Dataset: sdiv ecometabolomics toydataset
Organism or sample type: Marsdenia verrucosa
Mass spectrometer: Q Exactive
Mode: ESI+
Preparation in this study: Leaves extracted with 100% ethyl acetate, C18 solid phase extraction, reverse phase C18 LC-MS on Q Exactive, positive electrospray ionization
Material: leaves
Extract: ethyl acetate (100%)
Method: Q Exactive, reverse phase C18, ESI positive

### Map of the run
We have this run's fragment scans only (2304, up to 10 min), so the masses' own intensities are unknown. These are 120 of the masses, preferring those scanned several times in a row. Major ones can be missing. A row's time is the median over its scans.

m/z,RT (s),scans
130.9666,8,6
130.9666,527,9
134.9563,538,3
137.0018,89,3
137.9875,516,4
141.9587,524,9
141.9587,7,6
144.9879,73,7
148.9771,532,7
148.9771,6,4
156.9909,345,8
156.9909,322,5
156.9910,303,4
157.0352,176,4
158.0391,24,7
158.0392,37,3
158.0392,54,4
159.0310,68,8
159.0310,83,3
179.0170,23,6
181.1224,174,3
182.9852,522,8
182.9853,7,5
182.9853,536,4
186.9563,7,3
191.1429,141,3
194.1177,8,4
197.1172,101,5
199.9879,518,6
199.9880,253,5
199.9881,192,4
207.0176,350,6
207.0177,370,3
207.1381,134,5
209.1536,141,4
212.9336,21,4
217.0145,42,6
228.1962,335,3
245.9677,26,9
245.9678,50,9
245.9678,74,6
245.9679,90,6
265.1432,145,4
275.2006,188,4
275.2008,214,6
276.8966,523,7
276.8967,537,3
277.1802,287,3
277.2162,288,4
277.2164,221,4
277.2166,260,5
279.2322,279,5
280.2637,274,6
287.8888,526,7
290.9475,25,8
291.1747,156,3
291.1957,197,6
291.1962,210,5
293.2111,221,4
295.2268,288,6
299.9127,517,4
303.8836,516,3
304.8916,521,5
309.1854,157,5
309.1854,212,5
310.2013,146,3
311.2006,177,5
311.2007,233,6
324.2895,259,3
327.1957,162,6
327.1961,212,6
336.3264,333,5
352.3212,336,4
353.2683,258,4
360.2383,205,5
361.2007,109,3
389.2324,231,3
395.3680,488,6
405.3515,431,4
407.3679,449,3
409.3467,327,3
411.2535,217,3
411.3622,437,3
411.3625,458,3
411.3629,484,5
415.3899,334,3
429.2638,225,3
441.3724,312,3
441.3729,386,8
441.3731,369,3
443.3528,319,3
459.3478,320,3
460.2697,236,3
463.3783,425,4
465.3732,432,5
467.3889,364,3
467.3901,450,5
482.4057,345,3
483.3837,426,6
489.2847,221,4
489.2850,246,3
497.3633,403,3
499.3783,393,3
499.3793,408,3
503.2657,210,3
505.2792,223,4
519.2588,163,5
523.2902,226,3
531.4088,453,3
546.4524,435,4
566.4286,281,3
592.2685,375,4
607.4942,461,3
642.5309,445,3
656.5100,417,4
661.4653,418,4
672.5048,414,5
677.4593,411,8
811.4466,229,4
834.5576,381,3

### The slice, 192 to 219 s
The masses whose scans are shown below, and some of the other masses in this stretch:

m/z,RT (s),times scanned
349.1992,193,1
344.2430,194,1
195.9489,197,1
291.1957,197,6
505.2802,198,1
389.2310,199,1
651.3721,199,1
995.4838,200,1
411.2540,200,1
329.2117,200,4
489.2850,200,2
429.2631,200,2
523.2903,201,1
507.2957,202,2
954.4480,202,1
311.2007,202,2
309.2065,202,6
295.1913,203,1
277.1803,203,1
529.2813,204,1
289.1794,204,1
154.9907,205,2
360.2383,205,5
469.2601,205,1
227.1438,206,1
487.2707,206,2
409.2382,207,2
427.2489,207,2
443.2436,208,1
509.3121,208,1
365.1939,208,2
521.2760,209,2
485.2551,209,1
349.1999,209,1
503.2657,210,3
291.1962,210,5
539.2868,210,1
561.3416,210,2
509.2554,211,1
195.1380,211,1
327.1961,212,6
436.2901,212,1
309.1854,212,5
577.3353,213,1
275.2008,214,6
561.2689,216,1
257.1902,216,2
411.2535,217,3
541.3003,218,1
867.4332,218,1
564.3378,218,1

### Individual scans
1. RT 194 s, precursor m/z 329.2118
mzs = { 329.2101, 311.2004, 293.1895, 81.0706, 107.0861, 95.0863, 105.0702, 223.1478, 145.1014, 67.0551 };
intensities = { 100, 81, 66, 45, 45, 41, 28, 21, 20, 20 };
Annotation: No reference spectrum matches. No formula scored well. Fragments with one fitting formula: 145.1014 C11H13+, 107.0861 C8H11+, 105.0702 C8H9+, 95.0863 C7H11+, 81.0706 C6H9+, 67.0551 C5H7+.

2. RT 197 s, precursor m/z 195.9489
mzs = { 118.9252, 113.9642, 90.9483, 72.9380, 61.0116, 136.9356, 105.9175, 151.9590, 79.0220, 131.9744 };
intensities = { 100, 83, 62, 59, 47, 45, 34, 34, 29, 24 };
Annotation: Reads as inorganic or metal-containing ion.

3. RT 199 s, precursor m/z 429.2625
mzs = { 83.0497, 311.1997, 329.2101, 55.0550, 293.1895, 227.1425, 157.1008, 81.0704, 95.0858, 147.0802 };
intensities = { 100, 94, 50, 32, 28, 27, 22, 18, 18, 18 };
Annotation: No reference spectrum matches. No formula scored well. Fragments with one fitting formula: 95.0858 C7H11+, 83.0497 C5H7O+, 81.0704 C6H9+, 55.0550 C4H7+.

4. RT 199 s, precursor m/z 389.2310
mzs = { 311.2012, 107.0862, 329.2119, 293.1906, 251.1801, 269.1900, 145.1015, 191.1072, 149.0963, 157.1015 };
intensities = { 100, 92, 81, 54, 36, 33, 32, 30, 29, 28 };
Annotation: Ion C23H33O5+, likely [M+H]+ of C23H32O5; structure open. Likely class: Steroids and steroid derivatives.
Candidates for C23H32O5 [M+H]+, with the chance of each:
- CC(=O)OC1CCC2(C)C(CC(=O)C3C4CCC(C(C)=O)C4(C)CC(=O)C32)C1 (in silico), p=7%
- CC(=O)OC1CCC2(C)C(C1)C(=O)C=C1C2CCC2(C)C(C(C)=O)CCC12O, p=6%
- other, p=87%
Peak formulas, by exact mass:
- 107.0862 C8H11+
- 145.1015 C11H13+
- 149.0963 C10H13O+
- 157.1015 C12H13+
- 191.1072 C12H15O2+
- 251.1801 C19H23+
- 269.1900 C19H25O+
- 293.1906 C21H25O+
- 311.2012 C21H27O2+ (loss of C2H6O3)
- 329.2119 C21H29O3+ (loss of C2H4O2)

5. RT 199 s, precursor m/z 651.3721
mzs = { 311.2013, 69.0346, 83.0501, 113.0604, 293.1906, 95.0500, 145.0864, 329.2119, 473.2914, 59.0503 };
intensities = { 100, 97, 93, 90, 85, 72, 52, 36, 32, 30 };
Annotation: Ion C35H55O11+, likely [M+H]+ of C35H54O11; structure open. Likely class: Steroids and steroid derivatives.
Peak formulas, by exact mass:
- 59.0503 C3H7O+
- 69.0346 C4H5O+
- 83.0501 C5H7O+
- 95.0500 C6H7O+
- 113.0604 C6H9O2+
- 145.0864 C7H13O3+
- 293.1906 C21H25O+
- 311.2013 C21H27O2+
- 329.2119 C21H29O3+
- 473.2914 C28H41O6+

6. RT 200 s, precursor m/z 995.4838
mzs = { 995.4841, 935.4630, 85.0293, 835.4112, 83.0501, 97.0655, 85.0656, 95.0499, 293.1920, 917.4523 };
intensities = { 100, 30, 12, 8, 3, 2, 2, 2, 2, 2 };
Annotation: Best ion formula, uncertain: C48H76NaO20+.
Peak formulas, by exact mass:
- 83.0501 C5H7O+
- 85.0293 C4H5O2+
- 85.0656 C5H9O+
- 95.0499 C6H7O+
- 97.0655 C6H9O+
- 293.1920 C21H25O+
- 935.4630 C46H72NaO18+ (loss of C2H4O2)
- 995.4841 C48H76NaO20+ precursor

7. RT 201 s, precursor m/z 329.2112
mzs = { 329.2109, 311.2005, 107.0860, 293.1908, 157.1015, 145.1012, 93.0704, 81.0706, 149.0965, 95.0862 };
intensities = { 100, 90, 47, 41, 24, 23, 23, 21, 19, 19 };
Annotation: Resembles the [M+H-H2O]+ spectrum of Iloprost (CC#CCC(C)C(O)C=CC1C(O)CC2CC(=CCCCC(=O)O)CC21, m/z 343.2268); the precursor differs by -CH2. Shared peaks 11, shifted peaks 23. Ion formula C21H29O3+. Treat the relationship as a lead only.
Peak formulas, by exact mass:
- 81.0706 C6H9+
- 93.0704 C7H9+
- 95.0862 C7H11+
- 107.0860 C8H11+
- 145.1012 C11H13+
- 149.0965 C10H13O+
- 157.1015 C12H13+
- 293.1908 C21H25O+ (loss of 2 H2O)
- 311.2005 C21H27O2+ (loss of H2O)
- 329.2109 C21H29O3+ precursor

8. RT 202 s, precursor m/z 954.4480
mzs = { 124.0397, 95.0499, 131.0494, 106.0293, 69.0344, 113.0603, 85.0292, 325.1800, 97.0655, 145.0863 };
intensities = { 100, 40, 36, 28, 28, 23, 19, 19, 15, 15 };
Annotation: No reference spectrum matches. No formula scored well. Fragments with one fitting formula: 145.0863 C7H13O3+, 124.0397 C6H6NO2+, 113.0603 C6H9O2+, 97.0655 C6H9O+, 95.0499 C6H7O+, 85.0292 C4H5O2+, 69.0344 C4H5O+.

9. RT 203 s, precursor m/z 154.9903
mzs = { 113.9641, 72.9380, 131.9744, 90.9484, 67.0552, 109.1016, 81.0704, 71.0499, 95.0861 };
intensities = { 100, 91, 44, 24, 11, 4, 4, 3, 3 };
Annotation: Reads as inorganic or metal-containing ion.

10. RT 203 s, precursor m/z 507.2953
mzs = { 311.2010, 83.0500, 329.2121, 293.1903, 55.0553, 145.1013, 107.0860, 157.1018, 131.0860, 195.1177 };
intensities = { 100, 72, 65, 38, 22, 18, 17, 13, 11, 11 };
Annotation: Ion C28H43O8+, likely [M+H]+ of C28H42O8; structure open. Likely class: Steroids and steroid derivatives.
Peak formulas, by exact mass:
- 55.0553 C4H7+
- 83.0500 C5H7O+
- 107.0860 C8H11+
- 131.0860 C10H11+
- 145.1013 C11H13+
- 157.1018 C12H13+
- 195.1177 C15H15+
- 311.2010 C21H27O2+
- 329.2121 C21H29O3+

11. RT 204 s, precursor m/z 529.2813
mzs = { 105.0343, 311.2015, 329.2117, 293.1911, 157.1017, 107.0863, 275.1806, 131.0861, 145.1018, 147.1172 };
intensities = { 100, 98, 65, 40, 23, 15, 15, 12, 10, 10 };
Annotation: Ion C30H41O8+, likely [M+H]+ of C30H40O8; structure open. Likely class: Steroids and steroid derivatives.
Peak formulas, by exact mass:
- 105.0343 C7H5O+
- 107.0863 C8H11+
- 131.0861 C10H11+
- 145.1018 C11H13+
- 147.1172 C11H15+
- 157.1017 C12H13+
- 275.1806 C21H23+
- 293.1911 C21H25O+
- 311.2015 C21H27O2+
- 329.2117 C21H29O3+

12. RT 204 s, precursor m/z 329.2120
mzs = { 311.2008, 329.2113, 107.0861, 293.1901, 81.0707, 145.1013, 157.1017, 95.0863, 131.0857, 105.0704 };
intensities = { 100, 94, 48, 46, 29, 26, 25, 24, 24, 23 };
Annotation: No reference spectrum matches. No formula scored well. Fragments with one fitting formula: 157.1017 C12H13+, 145.1013 C11H13+, 131.0857 C10H11+, 107.0861 C8H11+, 105.0704 C8H9+, 95.0863 C7H11+, 81.0707 C6H9+.

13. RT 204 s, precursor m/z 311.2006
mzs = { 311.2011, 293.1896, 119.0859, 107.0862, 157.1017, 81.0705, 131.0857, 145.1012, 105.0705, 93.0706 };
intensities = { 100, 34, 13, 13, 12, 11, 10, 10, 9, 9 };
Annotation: Composition C21H27O2+; not identified further.
Peak formulas, by exact mass:
- 81.0705 C6H9+
- 93.0706 C7H9+
- 105.0705 C8H9+
- 107.0862 C8H11+
- 119.0859 C9H11+
- 131.0857 C10H11+
- 145.1012 C11H13+
- 157.1017 C12H13+
- 311.2011 C21H27O2+ precursor

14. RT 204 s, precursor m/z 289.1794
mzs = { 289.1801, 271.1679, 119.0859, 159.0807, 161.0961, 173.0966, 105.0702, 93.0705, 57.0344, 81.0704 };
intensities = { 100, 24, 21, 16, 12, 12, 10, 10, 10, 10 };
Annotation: Composition C18H25O3+; not identified further.
Peak formulas, by exact mass:
- 57.0344 C3H5O+
- 81.0704 C6H9+
- 93.0705 C7H9+
- 105.0702 C8H9+
- 119.0859 C9H11+
- 159.0807 C11H11O+
- 161.0961 C11H13O+
- 173.0966 C12H13O+
- 289.1801 C18H25O3+ precursor

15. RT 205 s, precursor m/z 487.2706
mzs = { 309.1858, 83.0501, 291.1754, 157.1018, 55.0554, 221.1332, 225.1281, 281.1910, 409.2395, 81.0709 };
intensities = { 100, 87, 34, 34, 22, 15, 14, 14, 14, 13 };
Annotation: Best ion formula, uncertain: C28H39O7+.
Peak formulas, by exact mass:
- 55.0554 C4H7+
- 81.0709 C6H9+
- 83.0501 C5H7O+
- 157.1018 C12H13+
- 221.1332 C17H17+
- 225.1281 C16H17O+
- 281.1910 C20H25O+
- 291.1754 C21H23O+
- 309.1858 C21H25O2+
- 409.2395 C26H33O4+ (loss of C2H6O3)

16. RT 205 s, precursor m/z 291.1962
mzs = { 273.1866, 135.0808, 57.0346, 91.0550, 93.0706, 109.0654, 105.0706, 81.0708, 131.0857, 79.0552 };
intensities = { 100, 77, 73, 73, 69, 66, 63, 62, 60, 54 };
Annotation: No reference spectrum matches. No formula scored well. Neutral losses: H2O to 273.1866. Fragments with one fitting formula: 135.0808 C9H11O+, 131.0857 C10H11+, 109.0654 C7H9O+, 105.0706 C8H9+, 93.0706 C7H9+, 91.0550 C7H7+, 81.0708 C6H9+, 79.0552 C6H7+. Often a marker: 91.0550 (benzyl or tropylium); isomers are possible.

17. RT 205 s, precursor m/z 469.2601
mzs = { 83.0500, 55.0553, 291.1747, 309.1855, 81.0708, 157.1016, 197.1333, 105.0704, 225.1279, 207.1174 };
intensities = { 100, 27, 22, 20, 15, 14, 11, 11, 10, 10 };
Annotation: Composition C28H37O6+; not identified further.
Peak formulas, by exact mass:
- 55.0553 C4H7+
- 81.0708 C6H9+
- 83.0500 C5H7O+
- 105.0704 C8H9+
- 157.1016 C12H13+
- 197.1333 C15H17+
- 207.1174 C16H15+
- 225.1279 C16H17O+
- 291.1747 C21H23O+
- 309.1855 C21H25O2+

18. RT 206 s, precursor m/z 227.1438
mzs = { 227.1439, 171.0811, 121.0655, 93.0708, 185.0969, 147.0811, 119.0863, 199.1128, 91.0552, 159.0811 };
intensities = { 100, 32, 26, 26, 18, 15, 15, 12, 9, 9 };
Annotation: Composition C16H19O+; not identified further.
Peak formulas, by exact mass:
- 91.0552 C7H7+
- 93.0708 C7H9+
- 119.0863 C9H11+
- 121.0655 C8H9O+
- 147.0811 C10H11O+ (loss of C6H8)
- 159.0811 C11H11O+ (loss of C5H8)
- 171.0811 C12H11O+ (loss of C4H8)
- 185.0969 C13H13O+ (loss of C3H6)
- 199.1128 C14H15O+ (loss of C2H4)
- 227.1439 C16H19O+ precursor

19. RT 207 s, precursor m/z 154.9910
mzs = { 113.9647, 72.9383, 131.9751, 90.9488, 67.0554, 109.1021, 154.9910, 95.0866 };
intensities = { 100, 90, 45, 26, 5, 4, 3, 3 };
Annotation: Reads as inorganic or metal-containing ion.

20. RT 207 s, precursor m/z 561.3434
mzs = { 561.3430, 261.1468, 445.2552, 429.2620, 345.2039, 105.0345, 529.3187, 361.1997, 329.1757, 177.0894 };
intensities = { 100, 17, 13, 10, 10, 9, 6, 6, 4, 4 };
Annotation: Best ion formula, uncertain: C30H50NaO8+.
Peak formulas, by exact mass:
- 105.0345 C7H5O+
- 177.0894 C9H14NaO2+
- 261.1468 C14H22NaO3+
- 345.2039 C19H30NaO4+
- 361.1997 C19H30NaO5+
- 429.2620 C24H38NaO5+
- 561.3430 C30H50NaO8+ precursor

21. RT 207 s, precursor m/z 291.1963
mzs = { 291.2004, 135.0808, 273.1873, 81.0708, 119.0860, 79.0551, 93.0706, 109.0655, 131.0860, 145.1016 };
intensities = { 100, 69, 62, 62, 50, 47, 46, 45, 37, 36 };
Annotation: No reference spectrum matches. No formula scored well. Neutral losses: H2O to 273.1873. Fragments with one fitting formula: 145.1016 C11H13+, 135.0808 C9H11O+, 131.0860 C10H11+, 119.0860 C9H11+, 109.0655 C7H9O+, 93.0706 C7H9+, 81.0708 C6H9+, 79.0551 C6H7+.

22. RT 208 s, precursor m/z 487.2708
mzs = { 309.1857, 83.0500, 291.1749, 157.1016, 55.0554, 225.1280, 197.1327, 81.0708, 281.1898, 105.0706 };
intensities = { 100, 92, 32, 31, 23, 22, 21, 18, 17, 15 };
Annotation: Best ion formula, uncertain: C28H39O7+.
Peak formulas, by exact mass:
- 55.0554 C4H7+
- 81.0708 C6H9+
- 83.0500 C5H7O+
- 105.0706 C8H9+
- 157.1016 C12H13+
- 197.1327 C15H17+
- 225.1280 C16H17O+
- 281.1898 C20H25O+
- 291.1749 C21H23O+
- 309.1857 C21H25O2+

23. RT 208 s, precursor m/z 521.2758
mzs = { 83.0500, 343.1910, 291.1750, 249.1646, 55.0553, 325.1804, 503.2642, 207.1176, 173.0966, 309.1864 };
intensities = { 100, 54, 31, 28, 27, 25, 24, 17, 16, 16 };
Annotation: Composition C28H41O9+; not identified further.
Peak formulas, by exact mass:
- 55.0553 C4H7+
- 83.0500 C5H7O+
- 173.0966 C12H13O+
- 207.1176 C16H15+
- 249.1646 C19H21+
- 309.1864 C21H25O2+
- 325.1804 C21H25O3+
- 343.1910 C21H27O4+
- 503.2642 C28H39O8+ (loss of H2O)

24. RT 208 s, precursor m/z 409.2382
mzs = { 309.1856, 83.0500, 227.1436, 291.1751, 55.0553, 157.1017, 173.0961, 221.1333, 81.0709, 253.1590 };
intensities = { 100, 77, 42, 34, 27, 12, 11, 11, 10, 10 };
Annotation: Composition C26H33O4+; not identified further. Another ion of the same compound would help confirm this.
Peak formulas, by exact mass:
- 55.0553 C4H7+
- 81.0709 C6H9+
- 83.0500 C5H7O+
- 157.1017 C12H13+
- 173.0961 C12H13O+
- 221.1333 C17H17+
- 227.1436 C16H19O+
- 253.1590 C18H21O+
- 291.1751 C21H23O+
- 309.1856 C21H25O2+

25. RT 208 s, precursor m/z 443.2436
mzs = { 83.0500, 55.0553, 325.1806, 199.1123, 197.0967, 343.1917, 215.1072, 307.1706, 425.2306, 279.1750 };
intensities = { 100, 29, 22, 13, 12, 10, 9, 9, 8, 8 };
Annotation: Best ion formula, uncertain: C26H35O6+.
Peak formulas, by exact mass:
- 55.0553 C4H7+
- 83.0500 C5H7O+
- 197.0967 C14H13O+
- 199.1123 C14H15O+
- 215.1072 C14H15O2+
- 279.1750 C20H23O+
- 307.1706 C21H23O2+
- 325.1806 C21H25O3+
- 343.1917 C21H27O4+

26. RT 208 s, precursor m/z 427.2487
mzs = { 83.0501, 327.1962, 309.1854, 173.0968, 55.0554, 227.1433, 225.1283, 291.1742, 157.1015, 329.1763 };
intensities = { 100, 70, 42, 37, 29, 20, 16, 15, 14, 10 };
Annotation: Composition C26H35O5+; not identified further.
Peak formulas, by exact mass:
- 55.0554 C4H7+
- 83.0501 C5H7O+
- 157.1015 C12H13+
- 173.0968 C12H13O+
- 225.1283 C16H17O+
- 227.1433 C16H19O+
- 291.1742 C21H23O+
- 309.1854 C21H25O2+
- 327.1962 C21H27O3+
- 329.1763 C20H25O4+ (loss of C6H10O)

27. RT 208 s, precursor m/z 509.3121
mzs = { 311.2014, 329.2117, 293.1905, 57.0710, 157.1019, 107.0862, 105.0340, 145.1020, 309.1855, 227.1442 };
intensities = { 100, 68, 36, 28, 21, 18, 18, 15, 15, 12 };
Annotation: Ion C28H45O8+, likely [M+H]+ of C28H44O8; structure open. Likely class: Steroids and steroid derivatives.
Peak formulas, by exact mass:
- 57.0710 C4H9+
- 105.0340 C7H5O+
- 107.0862 C8H11+
- 145.1020 C11H13+
- 157.1019 C12H13+
- 227.1442 C16H19O+
- 329.2117 C21H29O3+

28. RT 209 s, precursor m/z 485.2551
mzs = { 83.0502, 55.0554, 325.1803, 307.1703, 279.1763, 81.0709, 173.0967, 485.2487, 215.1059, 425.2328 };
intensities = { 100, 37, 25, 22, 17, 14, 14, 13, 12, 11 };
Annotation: Best ion formula, uncertain: C28H37O7+.
Peak formulas, by exact mass:
- 55.0554 C4H7+
- 81.0709 C6H9+
- 83.0502 C5H7O+
- 173.0967 C12H13O+
- 279.1763 C20H23O+
- 307.1703 C21H23O2+
- 325.1803 C21H25O3+
- 425.2328 C26H33O5+ (loss of C2H4O2)

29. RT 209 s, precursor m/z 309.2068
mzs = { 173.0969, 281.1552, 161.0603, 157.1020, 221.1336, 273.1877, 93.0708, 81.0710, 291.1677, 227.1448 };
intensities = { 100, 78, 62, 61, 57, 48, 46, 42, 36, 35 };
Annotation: Composition C18H29O4+; not identified further.
Peak formulas, by exact mass:
- 81.0710 C6H9+
- 93.0708 C7H9+
- 157.1020 C12H13+
- 161.0603 C10H9O2+
- 221.1336 C17H17+
- 227.1448 C16H19O+

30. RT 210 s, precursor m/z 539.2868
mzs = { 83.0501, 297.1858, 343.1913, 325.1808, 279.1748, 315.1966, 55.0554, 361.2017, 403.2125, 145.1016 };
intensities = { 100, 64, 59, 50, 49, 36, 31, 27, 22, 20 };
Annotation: Best ion formula, uncertain: C28H43O10+. Another ion of the same compound would help confirm this.
Peak formulas, by exact mass:
- 55.0554 C4H7+
- 83.0501 C5H7O+
- 145.1016 C11H13+
- 279.1748 C20H23O+
- 297.1858 C20H25O2+
- 315.1966 C20H27O3+
- 343.1913 C21H27O4+
- 361.2017 C21H29O5+
- 403.2125 C23H31O6+

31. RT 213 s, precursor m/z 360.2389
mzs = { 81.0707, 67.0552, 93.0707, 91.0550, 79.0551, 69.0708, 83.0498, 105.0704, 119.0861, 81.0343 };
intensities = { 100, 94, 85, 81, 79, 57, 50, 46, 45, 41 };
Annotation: Ion C18H34NO6+, likely [M+NH4]+ of C18H30O6; structure open.
Peak formulas, by exact mass:
- 67.0552 C5H7+
- 69.0708 C5H9+
- 79.0551 C6H7+
- 81.0343 C5H5O+
- 81.0707 C6H9+
- 83.0498 C5H7O+
- 91.0550 C7H7+
- 93.0707 C7H9+
- 105.0704 C8H9+
- 119.0861 C9H11+

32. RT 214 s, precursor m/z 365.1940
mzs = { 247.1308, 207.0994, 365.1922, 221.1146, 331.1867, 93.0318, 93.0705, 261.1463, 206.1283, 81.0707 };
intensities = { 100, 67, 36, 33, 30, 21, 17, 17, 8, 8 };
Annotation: Comes out with scan 31, and the two masses fit one molecule, C18H30O6, as [M+NH4]+ there and [M+Na]+ here. That would make the ion C18H30NaO6+.
Peak formulas, by exact mass:
- 81.0707 C6H9+
- 93.0318 C4H6NaO+
- 93.0705 C7H9+
- 207.0994 C10H16NaO3+
- 221.1146 C11H18NaO3+
- 247.1308 C13H20NaO3+
- 261.1463 C14H22NaO3+
- 365.1922 C18H30NaO6+ precursor

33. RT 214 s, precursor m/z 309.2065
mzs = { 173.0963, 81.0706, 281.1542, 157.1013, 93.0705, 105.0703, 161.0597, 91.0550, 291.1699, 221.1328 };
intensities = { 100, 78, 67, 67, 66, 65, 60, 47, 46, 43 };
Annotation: Composition C18H29O4+; not identified further.
Peak formulas, by exact mass:
- 81.0706 C6H9+
- 91.0550 C7H7+
- 93.0705 C7H9+
- 105.0703 C8H9+
- 157.1013 C12H13+
- 161.0597 C10H9O2+
- 221.1328 C17H17+

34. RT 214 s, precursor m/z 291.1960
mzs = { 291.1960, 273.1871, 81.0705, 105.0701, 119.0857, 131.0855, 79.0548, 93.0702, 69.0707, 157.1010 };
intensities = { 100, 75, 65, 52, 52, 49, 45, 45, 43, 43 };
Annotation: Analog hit: FA 18:3;O2 | [M+H-H2O]+ | delta -2.0157 | -H2. (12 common, 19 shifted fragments) That gives C18H27O3+. The formula is firmer than the structure.
Peak formulas, by exact mass:
- 69.0707 C5H9+
- 79.0548 C6H7+
- 81.0705 C6H9+
- 93.0702 C7H9+
- 105.0701 C8H9+
- 119.0857 C9H11+
- 131.0855 C10H11+
- 157.1010 C12H13+
- 273.1871 C18H25O2+ (loss of H2O)
- 291.1960 C18H27O3+ precursor

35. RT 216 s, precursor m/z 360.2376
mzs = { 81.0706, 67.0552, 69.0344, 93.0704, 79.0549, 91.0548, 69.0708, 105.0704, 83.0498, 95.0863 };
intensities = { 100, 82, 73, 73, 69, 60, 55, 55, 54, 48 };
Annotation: Ion C18H34NO6+, likely [M+NH4]+ of C18H30O6; structure open.
Peak formulas, by exact mass:
- 67.0552 C5H7+
- 69.0344 C4H5O+
- 69.0708 C5H9+
- 79.0549 C6H7+
- 81.0706 C6H9+
- 83.0498 C5H7O+
- 91.0548 C7H7+
- 93.0704 C7H9+
- 95.0863 C7H11+
- 105.0704 C8H9+

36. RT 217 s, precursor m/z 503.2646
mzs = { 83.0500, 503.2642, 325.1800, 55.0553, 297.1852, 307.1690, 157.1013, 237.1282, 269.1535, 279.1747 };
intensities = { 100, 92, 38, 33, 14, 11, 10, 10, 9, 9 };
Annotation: Composition C28H39O8+; not identified further.
Peak formulas, by exact mass:
- 55.0553 C4H7+
- 83.0500 C5H7O+
- 157.1013 C12H13+
- 237.1282 C17H17O+
- 269.1535 C18H21O2+
- 279.1747 C20H23O+
- 297.1852 C20H25O2+
- 307.1690 C21H23O2+
- 325.1800 C21H25O3+
- 503.2642 C28H39O8+ precursor

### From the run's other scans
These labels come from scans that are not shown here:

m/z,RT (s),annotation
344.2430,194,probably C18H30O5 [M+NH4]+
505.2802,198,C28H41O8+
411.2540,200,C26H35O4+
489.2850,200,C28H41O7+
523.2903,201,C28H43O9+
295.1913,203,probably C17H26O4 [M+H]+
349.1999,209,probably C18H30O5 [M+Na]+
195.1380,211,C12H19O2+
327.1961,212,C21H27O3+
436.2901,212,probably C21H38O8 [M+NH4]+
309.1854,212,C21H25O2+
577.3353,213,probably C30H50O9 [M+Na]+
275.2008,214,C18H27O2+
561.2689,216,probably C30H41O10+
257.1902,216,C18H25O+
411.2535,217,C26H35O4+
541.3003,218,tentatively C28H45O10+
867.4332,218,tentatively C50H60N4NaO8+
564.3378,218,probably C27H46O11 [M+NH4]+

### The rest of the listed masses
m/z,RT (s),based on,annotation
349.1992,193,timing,probably [M+Na]+ of the molecule that gives 344.2430 (C18H30O5)
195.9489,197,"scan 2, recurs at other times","probably an inorganic or metal-containing ion (perhaps background, or a peak's tail)"
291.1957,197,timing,probably [M+H-2H2O]+ of the molecule that gives 344.2430 (C18H30O5)
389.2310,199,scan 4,probably C23H32O5 [M+H]+
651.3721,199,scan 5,probably C35H54O11 [M+H]+
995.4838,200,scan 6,tentatively C48H76NaO20+
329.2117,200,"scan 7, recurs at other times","C21H29O3+ (perhaps background, or a peak's tail)"
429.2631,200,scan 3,not assigned
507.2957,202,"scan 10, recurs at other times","probably C28H42O8 [M+H]+ (perhaps background, or a peak's tail)"
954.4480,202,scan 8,not assigned
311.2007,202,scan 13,C21H27O2+
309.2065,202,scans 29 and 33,C18H29O4+
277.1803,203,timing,probably [M+H-H2O]+ of the molecule that gives 295.1913 (C17H26O4)
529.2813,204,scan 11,probably C30H40O8 [M+H]+
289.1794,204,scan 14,C18H25O3+
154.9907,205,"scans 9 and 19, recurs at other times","probably an inorganic or metal-containing ion (perhaps background, or a peak's tail)"
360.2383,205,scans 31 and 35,probably C18H30O6 [M+NH4]+
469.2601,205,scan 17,C28H37O6+
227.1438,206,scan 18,C16H19O+
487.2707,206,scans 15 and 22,tentatively C28H39O7+
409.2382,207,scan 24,probably C26H33O4+
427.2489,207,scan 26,C26H35O5+
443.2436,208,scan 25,tentatively C26H35O6+
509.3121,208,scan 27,probably C28H44O8 [M+H]+
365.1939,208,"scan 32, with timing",probably [M+Na]+ of the molecule that gives 360.2383 (C18H30O6)
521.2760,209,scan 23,C28H41O9+
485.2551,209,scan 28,tentatively C28H37O7+
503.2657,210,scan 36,C28H39O8+
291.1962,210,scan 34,C18H27O3+
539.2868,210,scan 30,tentatively C28H43O10+
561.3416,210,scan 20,tentatively C30H50NaO8+
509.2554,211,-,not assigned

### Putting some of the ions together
- At 194 s, 3 masses probably come from one molecule, C18H30O5: 344.2430 [M+NH4]+, 349.1992 [M+Na]+ and 291.1957 [M+H-2H2O]+.
- At 203 s, 2 masses probably come from one molecule, C17H26O4: 295.1913 [M+H]+ and 277.1803 [M+H-H2O]+.
- At 205 s, 2 masses probably come from one molecule, C18H30O6: 360.2383 [M+NH4]+ and 365.1939 [M+Na]+.